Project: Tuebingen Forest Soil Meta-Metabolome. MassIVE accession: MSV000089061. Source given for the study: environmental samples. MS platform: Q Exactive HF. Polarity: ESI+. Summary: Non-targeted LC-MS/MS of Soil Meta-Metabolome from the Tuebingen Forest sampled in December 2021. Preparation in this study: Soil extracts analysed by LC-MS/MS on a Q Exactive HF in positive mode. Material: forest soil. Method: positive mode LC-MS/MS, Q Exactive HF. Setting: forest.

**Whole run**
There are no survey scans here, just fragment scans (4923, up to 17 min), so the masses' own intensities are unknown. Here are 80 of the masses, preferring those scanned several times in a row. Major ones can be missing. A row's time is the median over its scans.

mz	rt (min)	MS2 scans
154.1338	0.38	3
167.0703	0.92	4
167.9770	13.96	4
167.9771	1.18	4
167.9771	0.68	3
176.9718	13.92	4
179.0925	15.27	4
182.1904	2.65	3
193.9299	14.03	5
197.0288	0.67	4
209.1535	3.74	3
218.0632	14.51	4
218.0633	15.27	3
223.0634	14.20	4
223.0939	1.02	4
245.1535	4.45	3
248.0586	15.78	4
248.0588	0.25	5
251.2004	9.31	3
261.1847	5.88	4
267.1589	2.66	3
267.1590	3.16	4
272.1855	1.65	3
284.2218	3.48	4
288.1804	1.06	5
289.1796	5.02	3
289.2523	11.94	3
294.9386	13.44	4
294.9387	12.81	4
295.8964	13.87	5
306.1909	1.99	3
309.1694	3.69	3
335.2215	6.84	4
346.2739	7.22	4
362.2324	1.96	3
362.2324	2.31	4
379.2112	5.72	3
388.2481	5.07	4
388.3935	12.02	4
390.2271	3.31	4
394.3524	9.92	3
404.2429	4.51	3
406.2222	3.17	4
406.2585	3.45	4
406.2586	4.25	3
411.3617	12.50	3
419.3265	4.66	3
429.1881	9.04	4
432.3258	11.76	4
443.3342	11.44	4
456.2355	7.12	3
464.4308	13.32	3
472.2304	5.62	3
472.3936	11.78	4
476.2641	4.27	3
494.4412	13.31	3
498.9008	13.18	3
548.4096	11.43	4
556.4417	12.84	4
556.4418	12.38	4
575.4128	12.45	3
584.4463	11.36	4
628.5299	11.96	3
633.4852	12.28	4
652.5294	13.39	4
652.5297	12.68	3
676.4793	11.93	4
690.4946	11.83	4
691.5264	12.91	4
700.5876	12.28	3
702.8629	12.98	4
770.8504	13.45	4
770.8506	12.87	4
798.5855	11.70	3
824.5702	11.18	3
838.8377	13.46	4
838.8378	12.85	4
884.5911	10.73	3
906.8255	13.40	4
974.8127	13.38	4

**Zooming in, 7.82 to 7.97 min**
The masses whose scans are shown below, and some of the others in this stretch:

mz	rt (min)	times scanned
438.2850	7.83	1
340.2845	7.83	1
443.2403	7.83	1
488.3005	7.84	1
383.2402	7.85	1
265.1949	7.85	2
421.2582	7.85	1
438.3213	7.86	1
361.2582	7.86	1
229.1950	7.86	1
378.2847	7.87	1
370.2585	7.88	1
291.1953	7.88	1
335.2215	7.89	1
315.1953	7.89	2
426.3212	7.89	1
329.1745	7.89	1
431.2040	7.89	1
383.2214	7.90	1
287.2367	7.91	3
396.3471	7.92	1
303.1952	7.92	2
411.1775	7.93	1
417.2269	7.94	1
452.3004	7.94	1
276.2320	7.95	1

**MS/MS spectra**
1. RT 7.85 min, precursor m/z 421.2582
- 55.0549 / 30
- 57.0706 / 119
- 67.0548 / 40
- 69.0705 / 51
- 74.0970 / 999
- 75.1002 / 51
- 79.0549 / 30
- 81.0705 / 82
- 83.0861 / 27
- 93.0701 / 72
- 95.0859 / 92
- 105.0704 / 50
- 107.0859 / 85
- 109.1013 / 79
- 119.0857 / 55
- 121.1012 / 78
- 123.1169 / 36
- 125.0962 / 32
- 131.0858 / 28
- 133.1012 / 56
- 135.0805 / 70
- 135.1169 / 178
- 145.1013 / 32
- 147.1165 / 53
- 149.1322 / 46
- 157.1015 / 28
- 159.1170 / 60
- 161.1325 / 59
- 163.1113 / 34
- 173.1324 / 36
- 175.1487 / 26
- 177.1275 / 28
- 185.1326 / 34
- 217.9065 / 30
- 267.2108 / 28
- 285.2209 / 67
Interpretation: Ion formula probably C24H37O6+. This ion alone may not settle the call. Some main peaks are unassigned, so the spectrum may be mixed.

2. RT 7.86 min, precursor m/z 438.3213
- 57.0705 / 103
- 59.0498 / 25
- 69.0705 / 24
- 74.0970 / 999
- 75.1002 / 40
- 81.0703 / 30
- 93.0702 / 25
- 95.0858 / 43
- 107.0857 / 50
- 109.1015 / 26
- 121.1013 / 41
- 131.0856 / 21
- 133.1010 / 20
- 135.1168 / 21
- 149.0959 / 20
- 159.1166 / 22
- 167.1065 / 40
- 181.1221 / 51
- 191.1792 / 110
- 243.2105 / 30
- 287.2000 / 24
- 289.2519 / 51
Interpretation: Composition C25H44NO5+; not identified further.
Assigned peaks: 191.1792 C14H23+; 181.1221 C11H17O2+; 107.0857 C8H11+; 95.0858 C7H11+; 57.0705 C4H9+

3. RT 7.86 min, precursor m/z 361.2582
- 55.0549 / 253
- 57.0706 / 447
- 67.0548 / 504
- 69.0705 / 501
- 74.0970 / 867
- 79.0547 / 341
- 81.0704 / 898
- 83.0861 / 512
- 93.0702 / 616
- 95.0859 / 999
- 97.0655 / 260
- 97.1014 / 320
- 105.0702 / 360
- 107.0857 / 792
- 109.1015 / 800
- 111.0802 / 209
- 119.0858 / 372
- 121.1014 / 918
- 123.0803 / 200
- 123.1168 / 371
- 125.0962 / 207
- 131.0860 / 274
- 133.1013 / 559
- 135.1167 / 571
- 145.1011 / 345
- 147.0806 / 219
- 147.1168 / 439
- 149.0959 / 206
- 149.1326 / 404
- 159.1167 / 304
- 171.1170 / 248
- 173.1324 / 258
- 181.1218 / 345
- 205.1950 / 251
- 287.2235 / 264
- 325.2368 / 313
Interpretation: Likely formula C19H36O6 ([M+H]+, ion C19H37O6+).
Assigned peaks: 181.1218 C11H17O2+; 149.1326 C11H17+; 149.0959 C10H13O+; 125.0962 C8H13O+; 123.0803 C8H11O+; 119.0858 C9H11+; 111.0802 C7H11O+; 109.1015 C8H13+; 107.0857 C8H11+; 105.0702 C8H9+; 97.1014 C7H13+; 97.0655 C6H9O+; 95.0859 C7H11+; 93.0702 C7H9+; 83.0861 C6H11+; 81.0704 C6H9+; 79.0547 C6H7+; 69.0705 C5H9+; 67.0548 C5H7+; 57.0706 C4H9+; 55.0549 C4H7+

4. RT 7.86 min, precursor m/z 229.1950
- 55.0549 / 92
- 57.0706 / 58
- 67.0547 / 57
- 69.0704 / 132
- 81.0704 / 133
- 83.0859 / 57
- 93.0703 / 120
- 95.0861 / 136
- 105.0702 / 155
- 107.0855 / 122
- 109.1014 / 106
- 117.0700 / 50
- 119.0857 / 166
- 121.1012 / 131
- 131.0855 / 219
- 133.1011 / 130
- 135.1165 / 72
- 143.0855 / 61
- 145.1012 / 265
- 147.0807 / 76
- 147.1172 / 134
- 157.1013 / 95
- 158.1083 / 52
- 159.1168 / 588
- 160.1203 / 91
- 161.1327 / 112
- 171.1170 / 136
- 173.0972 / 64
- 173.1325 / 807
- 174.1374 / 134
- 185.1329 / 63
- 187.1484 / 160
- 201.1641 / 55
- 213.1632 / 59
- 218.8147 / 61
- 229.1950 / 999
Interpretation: Composition C17H25+; not identified further.
Assigned peaks: 229.1950 C17H25+ precursor; 213.1632 C16H21+ (CH4 lost); 201.1641 C15H21+ (C2H4 lost); 187.1484 C14H19+ (C3H6 lost); 185.1329 C14H17+ (C3H8 lost); 161.1327 C12H17+ (C5H8 lost); 143.0855 C11H11+ (C6H14 lost); 119.0857 C9H11+; 117.0700 C9H9+; 109.1014 C8H13+; 107.0855 C8H11+; 105.0702 C8H9+; 95.0861 C7H11+; 93.0703 C7H9+; 83.0859 C6H11+; 81.0704 C6H9+; 69.0704 C5H9+; 67.0547 C5H7+; 57.0706 C4H9+; 55.0549 C4H7+

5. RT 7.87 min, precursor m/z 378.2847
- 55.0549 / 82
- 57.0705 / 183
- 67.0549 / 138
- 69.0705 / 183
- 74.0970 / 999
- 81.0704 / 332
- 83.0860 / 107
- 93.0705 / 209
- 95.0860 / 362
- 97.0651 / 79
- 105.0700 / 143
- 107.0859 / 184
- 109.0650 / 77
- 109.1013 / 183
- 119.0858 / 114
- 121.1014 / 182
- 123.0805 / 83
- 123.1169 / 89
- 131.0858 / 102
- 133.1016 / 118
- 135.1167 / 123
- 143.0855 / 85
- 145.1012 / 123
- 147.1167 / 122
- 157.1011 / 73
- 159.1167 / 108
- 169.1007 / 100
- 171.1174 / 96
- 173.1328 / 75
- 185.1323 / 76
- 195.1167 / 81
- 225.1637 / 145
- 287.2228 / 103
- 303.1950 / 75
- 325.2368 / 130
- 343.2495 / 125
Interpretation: Elutes with scan 3, and the two masses fit one molecule, C19H36O6, as [M+H]+ there and [M+NH4]+ here. So this ion is probably C19H40NO6+.
Assigned peaks: 287.2228 C16H31O4+ (C3H9NO2 lost); 195.1167 C15H15+; 185.1323 C14H17+; 169.1007 C13H13+; 143.0855 C11H11+; 123.0805 C8H11O+; 119.0858 C9H11+; 109.1013 C8H13+; 109.0650 C7H9O+; 107.0859 C8H11+; 105.0700 C8H9+; 97.0651 C6H9O+; 95.0860 C7H11+; 93.0705 C7H9+; 83.0860 C6H11+; 81.0704 C6H9+; 74.0970 C4H12N+; 69.0705 C5H9+; 67.0549 C5H7+; 57.0705 C4H9+; 55.0549 C4H7+

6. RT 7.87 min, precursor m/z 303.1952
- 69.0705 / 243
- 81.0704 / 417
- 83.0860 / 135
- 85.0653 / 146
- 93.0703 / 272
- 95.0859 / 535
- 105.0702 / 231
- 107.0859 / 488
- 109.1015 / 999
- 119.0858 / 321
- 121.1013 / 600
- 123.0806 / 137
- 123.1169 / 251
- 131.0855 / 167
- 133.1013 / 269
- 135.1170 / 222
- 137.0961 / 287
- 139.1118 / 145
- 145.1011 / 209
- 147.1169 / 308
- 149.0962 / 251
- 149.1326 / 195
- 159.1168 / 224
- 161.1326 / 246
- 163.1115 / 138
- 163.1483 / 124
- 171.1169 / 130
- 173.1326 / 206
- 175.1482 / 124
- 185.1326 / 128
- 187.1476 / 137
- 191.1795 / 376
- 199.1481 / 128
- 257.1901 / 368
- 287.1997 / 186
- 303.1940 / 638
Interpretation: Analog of 7-ethenyl-1,4a,7-trimethyl-6-oxo-2,3,4,8,8a,9,10,10a-octahydrophenanthrene-1-carboxylic acid (C=CC1(C)CC2CCC3C(C)(C(=O)O)CCCC3(C)C2=CC1=O); mass difference -14.0157, -CH2. Likely C19H26O3, observed as [M+H]+. The scaffold is a hypothesis.
Assigned peaks: 303.1940 C19H27O3+ precursor; 257.1901 C18H25O+ (CH2O2 lost); 199.1481 C15H19+; 187.1476 C14H19+; 185.1326 C14H17+; 163.1115 C11H15O+; 161.1326 C12H17+; 149.1326 C11H17+; 149.0962 C10H13O+; 139.1118 C9H15O+; 137.0961 C9H13O+; 123.0806 C8H11O+; 119.0858 C9H11+; 109.1015 C8H13+; 107.0859 C8H11+; 105.0702 C8H9+; 95.0859 C7H11+; 93.0703 C7H9+; 81.0704 C6H9+; 69.0705 C5H9+

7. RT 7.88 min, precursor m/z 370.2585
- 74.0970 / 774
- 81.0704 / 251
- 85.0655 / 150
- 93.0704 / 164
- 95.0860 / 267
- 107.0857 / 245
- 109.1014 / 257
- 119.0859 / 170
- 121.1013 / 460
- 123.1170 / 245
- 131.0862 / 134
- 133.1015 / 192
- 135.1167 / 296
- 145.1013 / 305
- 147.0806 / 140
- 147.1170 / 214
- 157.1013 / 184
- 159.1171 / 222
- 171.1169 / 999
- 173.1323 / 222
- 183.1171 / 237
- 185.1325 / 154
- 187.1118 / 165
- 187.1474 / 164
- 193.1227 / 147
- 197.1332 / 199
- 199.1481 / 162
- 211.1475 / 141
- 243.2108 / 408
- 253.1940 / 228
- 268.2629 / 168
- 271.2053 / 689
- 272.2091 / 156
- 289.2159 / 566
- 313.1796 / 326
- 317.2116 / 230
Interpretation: Composition C20H36NO5+; not identified further.
Assigned peaks: 317.2116 C20H29O3+ (2 H2O + NH3 lost); 289.2159 C19H29O2+; 271.2053 C19H27O+; 243.2108 C18H27+; 199.1481 C15H19+; 197.1332 C15H17+; 193.1227 C12H17O2+; 187.1118 C13H15O+; 185.1325 C14H17+; 183.1171 C14H15+; 119.0859 C9H11+; 109.1014 C8H13+; 107.0857 C8H11+; 95.0860 C7H11+; 93.0704 C7H9+; 85.0655 C5H9O+; 81.0704 C6H9+

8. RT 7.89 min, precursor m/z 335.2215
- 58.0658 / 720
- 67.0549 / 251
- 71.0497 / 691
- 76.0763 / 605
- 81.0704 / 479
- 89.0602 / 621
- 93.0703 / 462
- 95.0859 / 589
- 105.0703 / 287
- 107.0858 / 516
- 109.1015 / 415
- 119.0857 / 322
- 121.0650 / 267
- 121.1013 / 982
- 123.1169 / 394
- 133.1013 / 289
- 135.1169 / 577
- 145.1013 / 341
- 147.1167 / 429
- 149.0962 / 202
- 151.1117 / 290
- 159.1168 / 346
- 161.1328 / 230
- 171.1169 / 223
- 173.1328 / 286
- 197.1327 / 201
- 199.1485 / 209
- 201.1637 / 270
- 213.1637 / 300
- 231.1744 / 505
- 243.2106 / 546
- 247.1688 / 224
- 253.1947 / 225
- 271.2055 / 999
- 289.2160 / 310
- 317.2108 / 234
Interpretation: Likely formula C20H30O4 ([M+H]+, ion C20H31O4+).
Assigned peaks: 317.2108 C20H29O3+ (H2O lost); 289.2160 C19H29O2+ (CH2O2 lost); 271.2055 C19H27O+ (CH2O2 + H2O lost); 253.1947 C19H25+; 247.1688 C16H23O2+ (C4H8O2 lost); 243.2106 C18H27+ (C2H4O4 lost); 231.1744 C16H23O+; 213.1637 C16H21+; 201.1637 C15H21+; 199.1485 C15H19+; 161.1328 C12H17+; 151.1117 C10H15O+; 149.0962 C10H13O+; 121.0650 C8H9O+; 119.0857 C9H11+; 109.1015 C8H13+; 107.0858 C8H11+; 105.0703 C8H9+; 95.0859 C7H11+; 93.0703 C7H9+; 81.0704 C6H9+; 71.0497 C4H7O+; 67.0549 C5H7+
Candidates for C20H30O4 [M+H]+, with the chance of each: C=CC1(C)CC(O)C2(CCC3C(C)(C(=O)O)CCCC3(C)C2=O)C1 0.06; CC1(C(=O)O)CCCC2(C)C3CCC4CC3(CCC12)CC4C(=O)O 0.06; Agathic acid, C=C1CCC2C(C)(C(=O)O)CCCC2(C)C1CCC(C)=CC(=O)O 0.05; CC12CCC3C4(C)CCCC(C)(C(=O)O)C4CCC3(C1)C(O)C2=O 0.04; CC1C(=O)C23CCC4C(C)(C(=O)O)CCCC4(C)C2(O)CCC1C3 0.04; none of these 0.75

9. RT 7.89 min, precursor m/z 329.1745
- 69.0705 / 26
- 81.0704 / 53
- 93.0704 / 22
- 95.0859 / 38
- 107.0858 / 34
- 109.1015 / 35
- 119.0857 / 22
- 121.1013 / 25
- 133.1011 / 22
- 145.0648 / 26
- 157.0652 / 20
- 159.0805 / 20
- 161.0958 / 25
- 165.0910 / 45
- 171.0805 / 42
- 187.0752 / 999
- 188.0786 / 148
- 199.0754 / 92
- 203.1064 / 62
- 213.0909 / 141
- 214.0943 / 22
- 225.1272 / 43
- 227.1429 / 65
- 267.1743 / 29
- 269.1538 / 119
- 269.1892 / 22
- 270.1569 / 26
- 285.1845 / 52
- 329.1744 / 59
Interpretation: Composition C20H25O4+; not identified further.
Assigned peaks: 329.1744 C20H25O4+ precursor; 285.1845 C19H25O2+ (CO2 lost); 269.1538 C18H21O2+ (C2H4O2 lost); 227.1429 C16H19O+; 225.1272 C16H17O+; 213.0909 C14H13O2+; 203.1064 C13H15O2+; 199.0754 C13H11O2+; 187.0752 C12H11O2+; 171.0805 C12H11O+; 165.0910 C10H13O2+; 81.0704 C6H9+

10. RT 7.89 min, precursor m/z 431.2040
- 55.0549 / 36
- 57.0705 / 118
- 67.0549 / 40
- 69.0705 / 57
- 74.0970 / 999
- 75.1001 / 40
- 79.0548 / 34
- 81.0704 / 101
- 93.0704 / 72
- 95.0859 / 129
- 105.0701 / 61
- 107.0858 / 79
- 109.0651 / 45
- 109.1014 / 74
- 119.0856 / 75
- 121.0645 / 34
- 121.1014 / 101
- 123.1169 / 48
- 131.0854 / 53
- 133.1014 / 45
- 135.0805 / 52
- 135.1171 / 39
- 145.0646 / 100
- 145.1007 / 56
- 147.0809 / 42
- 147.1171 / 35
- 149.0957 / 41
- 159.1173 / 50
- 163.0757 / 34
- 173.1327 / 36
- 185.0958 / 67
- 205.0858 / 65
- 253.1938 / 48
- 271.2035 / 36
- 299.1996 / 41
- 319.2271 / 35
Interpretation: Ion formula probably C22H32NaO7+. This ion alone may not settle the call. Some main peaks are unassigned, so the spectrum may be mixed.

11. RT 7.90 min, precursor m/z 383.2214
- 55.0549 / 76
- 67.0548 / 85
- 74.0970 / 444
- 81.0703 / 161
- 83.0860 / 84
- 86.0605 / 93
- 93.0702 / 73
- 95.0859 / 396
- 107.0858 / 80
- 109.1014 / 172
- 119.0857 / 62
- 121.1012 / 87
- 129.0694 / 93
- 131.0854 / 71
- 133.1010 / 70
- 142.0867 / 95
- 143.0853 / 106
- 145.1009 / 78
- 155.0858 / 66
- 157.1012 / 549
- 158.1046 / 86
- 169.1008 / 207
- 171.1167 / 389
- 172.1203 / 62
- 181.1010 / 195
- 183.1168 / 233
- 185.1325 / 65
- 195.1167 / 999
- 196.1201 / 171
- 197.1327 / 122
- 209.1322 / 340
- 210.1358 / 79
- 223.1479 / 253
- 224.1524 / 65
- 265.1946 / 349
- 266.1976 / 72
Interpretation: Composition C24H31O4+; not identified further. Class: Prenol lipids.
Assigned peaks: 265.1946 C20H25+; 223.1479 C17H19+; 209.1322 C16H17+; 197.1327 C15H17+; 195.1167 C15H15+; 185.1325 C14H17+; 183.1168 C14H15+; 181.1010 C14H13+; 169.1008 C13H13+; 155.0858 C12H11+; 143.0853 C11H11+; 129.0694 C10H9+; 119.0857 C9H11+; 109.1014 C8H13+; 107.0858 C8H11+; 95.0859 C7H11+; 93.0702 C7H9+; 83.0860 C6H11+; 81.0703 C6H9+; 67.0548 C5H7+; 55.0549 C4H7+

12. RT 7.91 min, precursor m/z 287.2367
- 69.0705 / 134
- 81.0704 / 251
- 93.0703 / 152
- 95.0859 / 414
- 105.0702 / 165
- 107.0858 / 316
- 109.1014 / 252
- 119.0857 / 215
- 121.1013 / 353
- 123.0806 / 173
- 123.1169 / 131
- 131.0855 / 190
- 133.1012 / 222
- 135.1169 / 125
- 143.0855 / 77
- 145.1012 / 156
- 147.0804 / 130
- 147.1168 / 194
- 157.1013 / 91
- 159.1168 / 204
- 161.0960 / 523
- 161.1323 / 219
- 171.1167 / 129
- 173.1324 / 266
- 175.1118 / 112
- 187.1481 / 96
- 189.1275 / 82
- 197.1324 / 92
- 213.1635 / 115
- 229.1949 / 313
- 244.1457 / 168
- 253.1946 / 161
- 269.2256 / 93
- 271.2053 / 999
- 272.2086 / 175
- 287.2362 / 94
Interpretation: Composition C20H31O+; not identified further.
Assigned peaks: 287.2362 C20H31O+ precursor; 271.2053 C19H27O+ (CH4 lost); 253.1946 C19H25+; 229.1949 C17H25+ (C3H6O lost); 213.1635 C16H21+ (C4H10O lost); 189.1275 C13H17O+ (C7H14 lost); 187.1481 C14H19+; 175.1118 C12H15O+; 161.1323 C12H17+; 161.0960 C11H13O+; 143.0855 C11H11+; 123.0806 C8H11O+; 119.0857 C9H11+; 109.1014 C8H13+; 107.0858 C8H11+; 105.0702 C8H9+; 95.0859 C7H11+; 93.0703 C7H9+; 81.0704 C6H9+; 69.0705 C5H9+

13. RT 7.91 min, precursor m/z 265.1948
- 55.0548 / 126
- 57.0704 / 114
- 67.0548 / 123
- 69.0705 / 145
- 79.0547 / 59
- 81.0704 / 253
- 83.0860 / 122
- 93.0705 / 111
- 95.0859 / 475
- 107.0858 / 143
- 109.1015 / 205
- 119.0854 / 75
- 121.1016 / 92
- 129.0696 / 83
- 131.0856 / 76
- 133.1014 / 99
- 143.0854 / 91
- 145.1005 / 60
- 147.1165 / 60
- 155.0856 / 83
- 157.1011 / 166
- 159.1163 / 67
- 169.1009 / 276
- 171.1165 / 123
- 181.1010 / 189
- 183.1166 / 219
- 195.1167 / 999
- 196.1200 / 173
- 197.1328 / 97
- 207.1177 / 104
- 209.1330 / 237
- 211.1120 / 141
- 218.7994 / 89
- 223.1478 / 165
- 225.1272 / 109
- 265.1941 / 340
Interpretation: Composition C20H25+; not identified further.
Assigned peaks: 265.1941 C20H25+ precursor; 223.1478 C17H19+ (C3H6 lost); 209.1330 C16H17+ (C4H8 lost); 207.1177 C16H15+ (C4H10 lost); 197.1328 C15H17+ (C5H8 lost); 195.1167 C15H15+ (C5H10 lost); 183.1166 C14H15+ (C6H10 lost); 181.1010 C14H13+ (C6H12 lost); 169.1009 C13H13+ (C7H12 lost); 155.0856 C12H11+; 143.0854 C11H11+; 129.0696 C10H9+; 119.0854 C9H11+; 109.1015 C8H13+; 107.0858 C8H11+; 95.0859 C7H11+; 93.0705 C7H9+; 83.0860 C6H11+; 81.0704 C6H9+; 79.0547 C6H7+; 69.0705 C5H9+; 67.0548 C5H7+; 57.0704 C4H9+; 55.0548 C4H7+
Candidates for C20H28O2 [M+H-2H2O]+, with the chance of each: C=C(C)c1ccc2c(c1)C(O)CC1C(C)(CO)CCCC21C 0.13; none of these 0.87

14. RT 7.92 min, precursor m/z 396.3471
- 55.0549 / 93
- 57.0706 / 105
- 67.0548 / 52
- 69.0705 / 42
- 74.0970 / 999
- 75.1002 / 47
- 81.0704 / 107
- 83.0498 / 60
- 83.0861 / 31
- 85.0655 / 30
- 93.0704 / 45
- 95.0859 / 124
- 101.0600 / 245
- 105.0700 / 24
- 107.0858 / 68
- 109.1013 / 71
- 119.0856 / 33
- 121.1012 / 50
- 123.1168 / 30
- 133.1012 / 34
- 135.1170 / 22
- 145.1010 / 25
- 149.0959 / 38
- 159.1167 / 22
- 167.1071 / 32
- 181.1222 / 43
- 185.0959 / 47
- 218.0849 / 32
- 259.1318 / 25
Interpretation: Composition C24H46NO3+; not identified further.
Assigned peaks: 181.1222 C11H17O2+; 109.1013 C8H13+; 107.0858 C8H11+; 101.0600 C5H9O2+; 95.0859 C7H11+; 93.0704 C7H9+; 83.0498 C5H7O+; 81.0704 C6H9+; 69.0705 C5H9+; 67.0548 C5H7+; 57.0706 C4H9+; 55.0549 C4H7+

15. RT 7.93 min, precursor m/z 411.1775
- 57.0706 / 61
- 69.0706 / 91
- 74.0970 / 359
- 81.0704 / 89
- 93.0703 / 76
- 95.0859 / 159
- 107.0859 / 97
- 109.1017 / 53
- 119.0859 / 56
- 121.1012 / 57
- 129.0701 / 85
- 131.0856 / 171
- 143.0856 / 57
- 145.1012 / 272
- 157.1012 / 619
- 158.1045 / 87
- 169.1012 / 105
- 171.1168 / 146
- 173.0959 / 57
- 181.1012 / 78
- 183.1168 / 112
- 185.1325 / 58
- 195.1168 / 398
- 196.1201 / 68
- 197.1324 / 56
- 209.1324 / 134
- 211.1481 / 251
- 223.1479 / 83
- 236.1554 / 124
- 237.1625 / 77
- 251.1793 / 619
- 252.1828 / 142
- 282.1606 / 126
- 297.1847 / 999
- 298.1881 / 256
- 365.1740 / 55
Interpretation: Ion formula probably C22H28NaO6+. This scan alone may not settle the call.
Assigned peaks: 365.1740 C21H26NaO4+ (CH2O2 lost); 297.1847 C20H25O2+; 251.1793 C19H23+; 236.1554 C18H20+•; 223.1479 C17H19+; 211.1481 C16H19+; 209.1324 C16H17+; 197.1324 C15H17+; 195.1168 C15H15+; 185.1325 C14H17+; 183.1168 C14H15+; 181.1012 C14H13+; 173.0959 C12H13O+; 169.1012 C13H13+; 143.0856 C11H11+; 129.0701 C10H9+; 119.0859 C9H11+; 109.1017 C8H13+; 107.0859 C8H11+; 95.0859 C7H11+; 93.0703 C7H9+; 81.0704 C6H9+; 69.0706 C5H9+; 57.0706 C4H9+

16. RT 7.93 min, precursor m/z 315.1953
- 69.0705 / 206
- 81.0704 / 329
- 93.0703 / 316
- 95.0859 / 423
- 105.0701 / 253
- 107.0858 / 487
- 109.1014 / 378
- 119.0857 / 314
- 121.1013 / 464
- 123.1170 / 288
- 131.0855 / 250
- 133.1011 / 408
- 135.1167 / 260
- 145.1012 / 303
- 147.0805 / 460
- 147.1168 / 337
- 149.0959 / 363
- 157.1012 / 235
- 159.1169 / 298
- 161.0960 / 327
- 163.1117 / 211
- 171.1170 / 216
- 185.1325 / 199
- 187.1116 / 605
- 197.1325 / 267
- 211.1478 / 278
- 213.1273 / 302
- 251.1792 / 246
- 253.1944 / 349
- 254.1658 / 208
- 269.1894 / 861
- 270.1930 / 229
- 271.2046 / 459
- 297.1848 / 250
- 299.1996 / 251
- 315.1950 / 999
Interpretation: Composition C20H27O3+; not identified further.
Assigned peaks: 315.1950 C20H27O3+ precursor; 297.1848 C20H25O2+ (H2O lost); 269.1894 C19H25O+ (CH2O2 lost); 251.1792 C19H23+ (CH2O2 + H2O lost); 213.1273 C15H17O+; 211.1478 C16H19+; 197.1325 C15H17+; 187.1116 C13H15O+; 185.1325 C14H17+; 163.1117 C11H15O+; 161.0960 C11H13O+; 149.0959 C10H13O+; 119.0857 C9H11+; 109.1014 C8H13+; 107.0858 C8H11+; 105.0701 C8H9+; 95.0859 C7H11+; 93.0703 C7H9+; 81.0704 C6H9+; 69.0705 C5H9+

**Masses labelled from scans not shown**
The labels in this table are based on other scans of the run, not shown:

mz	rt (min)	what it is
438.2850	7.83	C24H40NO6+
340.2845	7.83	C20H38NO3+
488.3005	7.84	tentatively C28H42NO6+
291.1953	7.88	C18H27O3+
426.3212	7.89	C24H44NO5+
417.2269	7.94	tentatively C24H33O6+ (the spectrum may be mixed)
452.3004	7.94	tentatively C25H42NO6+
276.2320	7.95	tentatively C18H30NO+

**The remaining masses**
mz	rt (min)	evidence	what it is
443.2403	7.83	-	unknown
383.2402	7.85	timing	probably [M+Na]+ of the molecule that gives 361.2582 (C19H36O6)
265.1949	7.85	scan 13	C20H25+
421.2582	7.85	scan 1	tentatively C24H37O6+ (the spectrum may be mixed)
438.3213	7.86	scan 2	C25H44NO5+
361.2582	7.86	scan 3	probably C19H36O6 [M+H]+
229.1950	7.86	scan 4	C17H25+
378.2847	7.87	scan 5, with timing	probably [M+NH4]+ of the molecule that gives 361.2582 (C19H36O6)
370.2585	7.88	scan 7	C20H36NO5+
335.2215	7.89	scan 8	probably C20H30O4 [M+H]+
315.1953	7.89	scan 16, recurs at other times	C20H27O3+ (perhaps background, or a peak's tail)
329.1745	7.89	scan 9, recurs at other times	C20H25O4+ (perhaps background, or a peak's tail)
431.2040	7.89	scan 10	tentatively C22H32NaO7+ (the spectrum may be mixed)
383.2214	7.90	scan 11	C24H31O4+
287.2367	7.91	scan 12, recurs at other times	C20H31O+ (perhaps background, or a peak's tail)
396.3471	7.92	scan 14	C24H46NO3+
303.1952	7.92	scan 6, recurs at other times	probably C19H26O3 [M+H]+ (perhaps background, or a peak's tail)
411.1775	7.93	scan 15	tentatively C22H28NaO6+

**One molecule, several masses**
- At 7.86 min, 3 masses probably come from one molecule, C19H36O6: 361.2582 [M+H]+, 383.2402 [M+Na]+ and 378.2847 [M+NH4]+.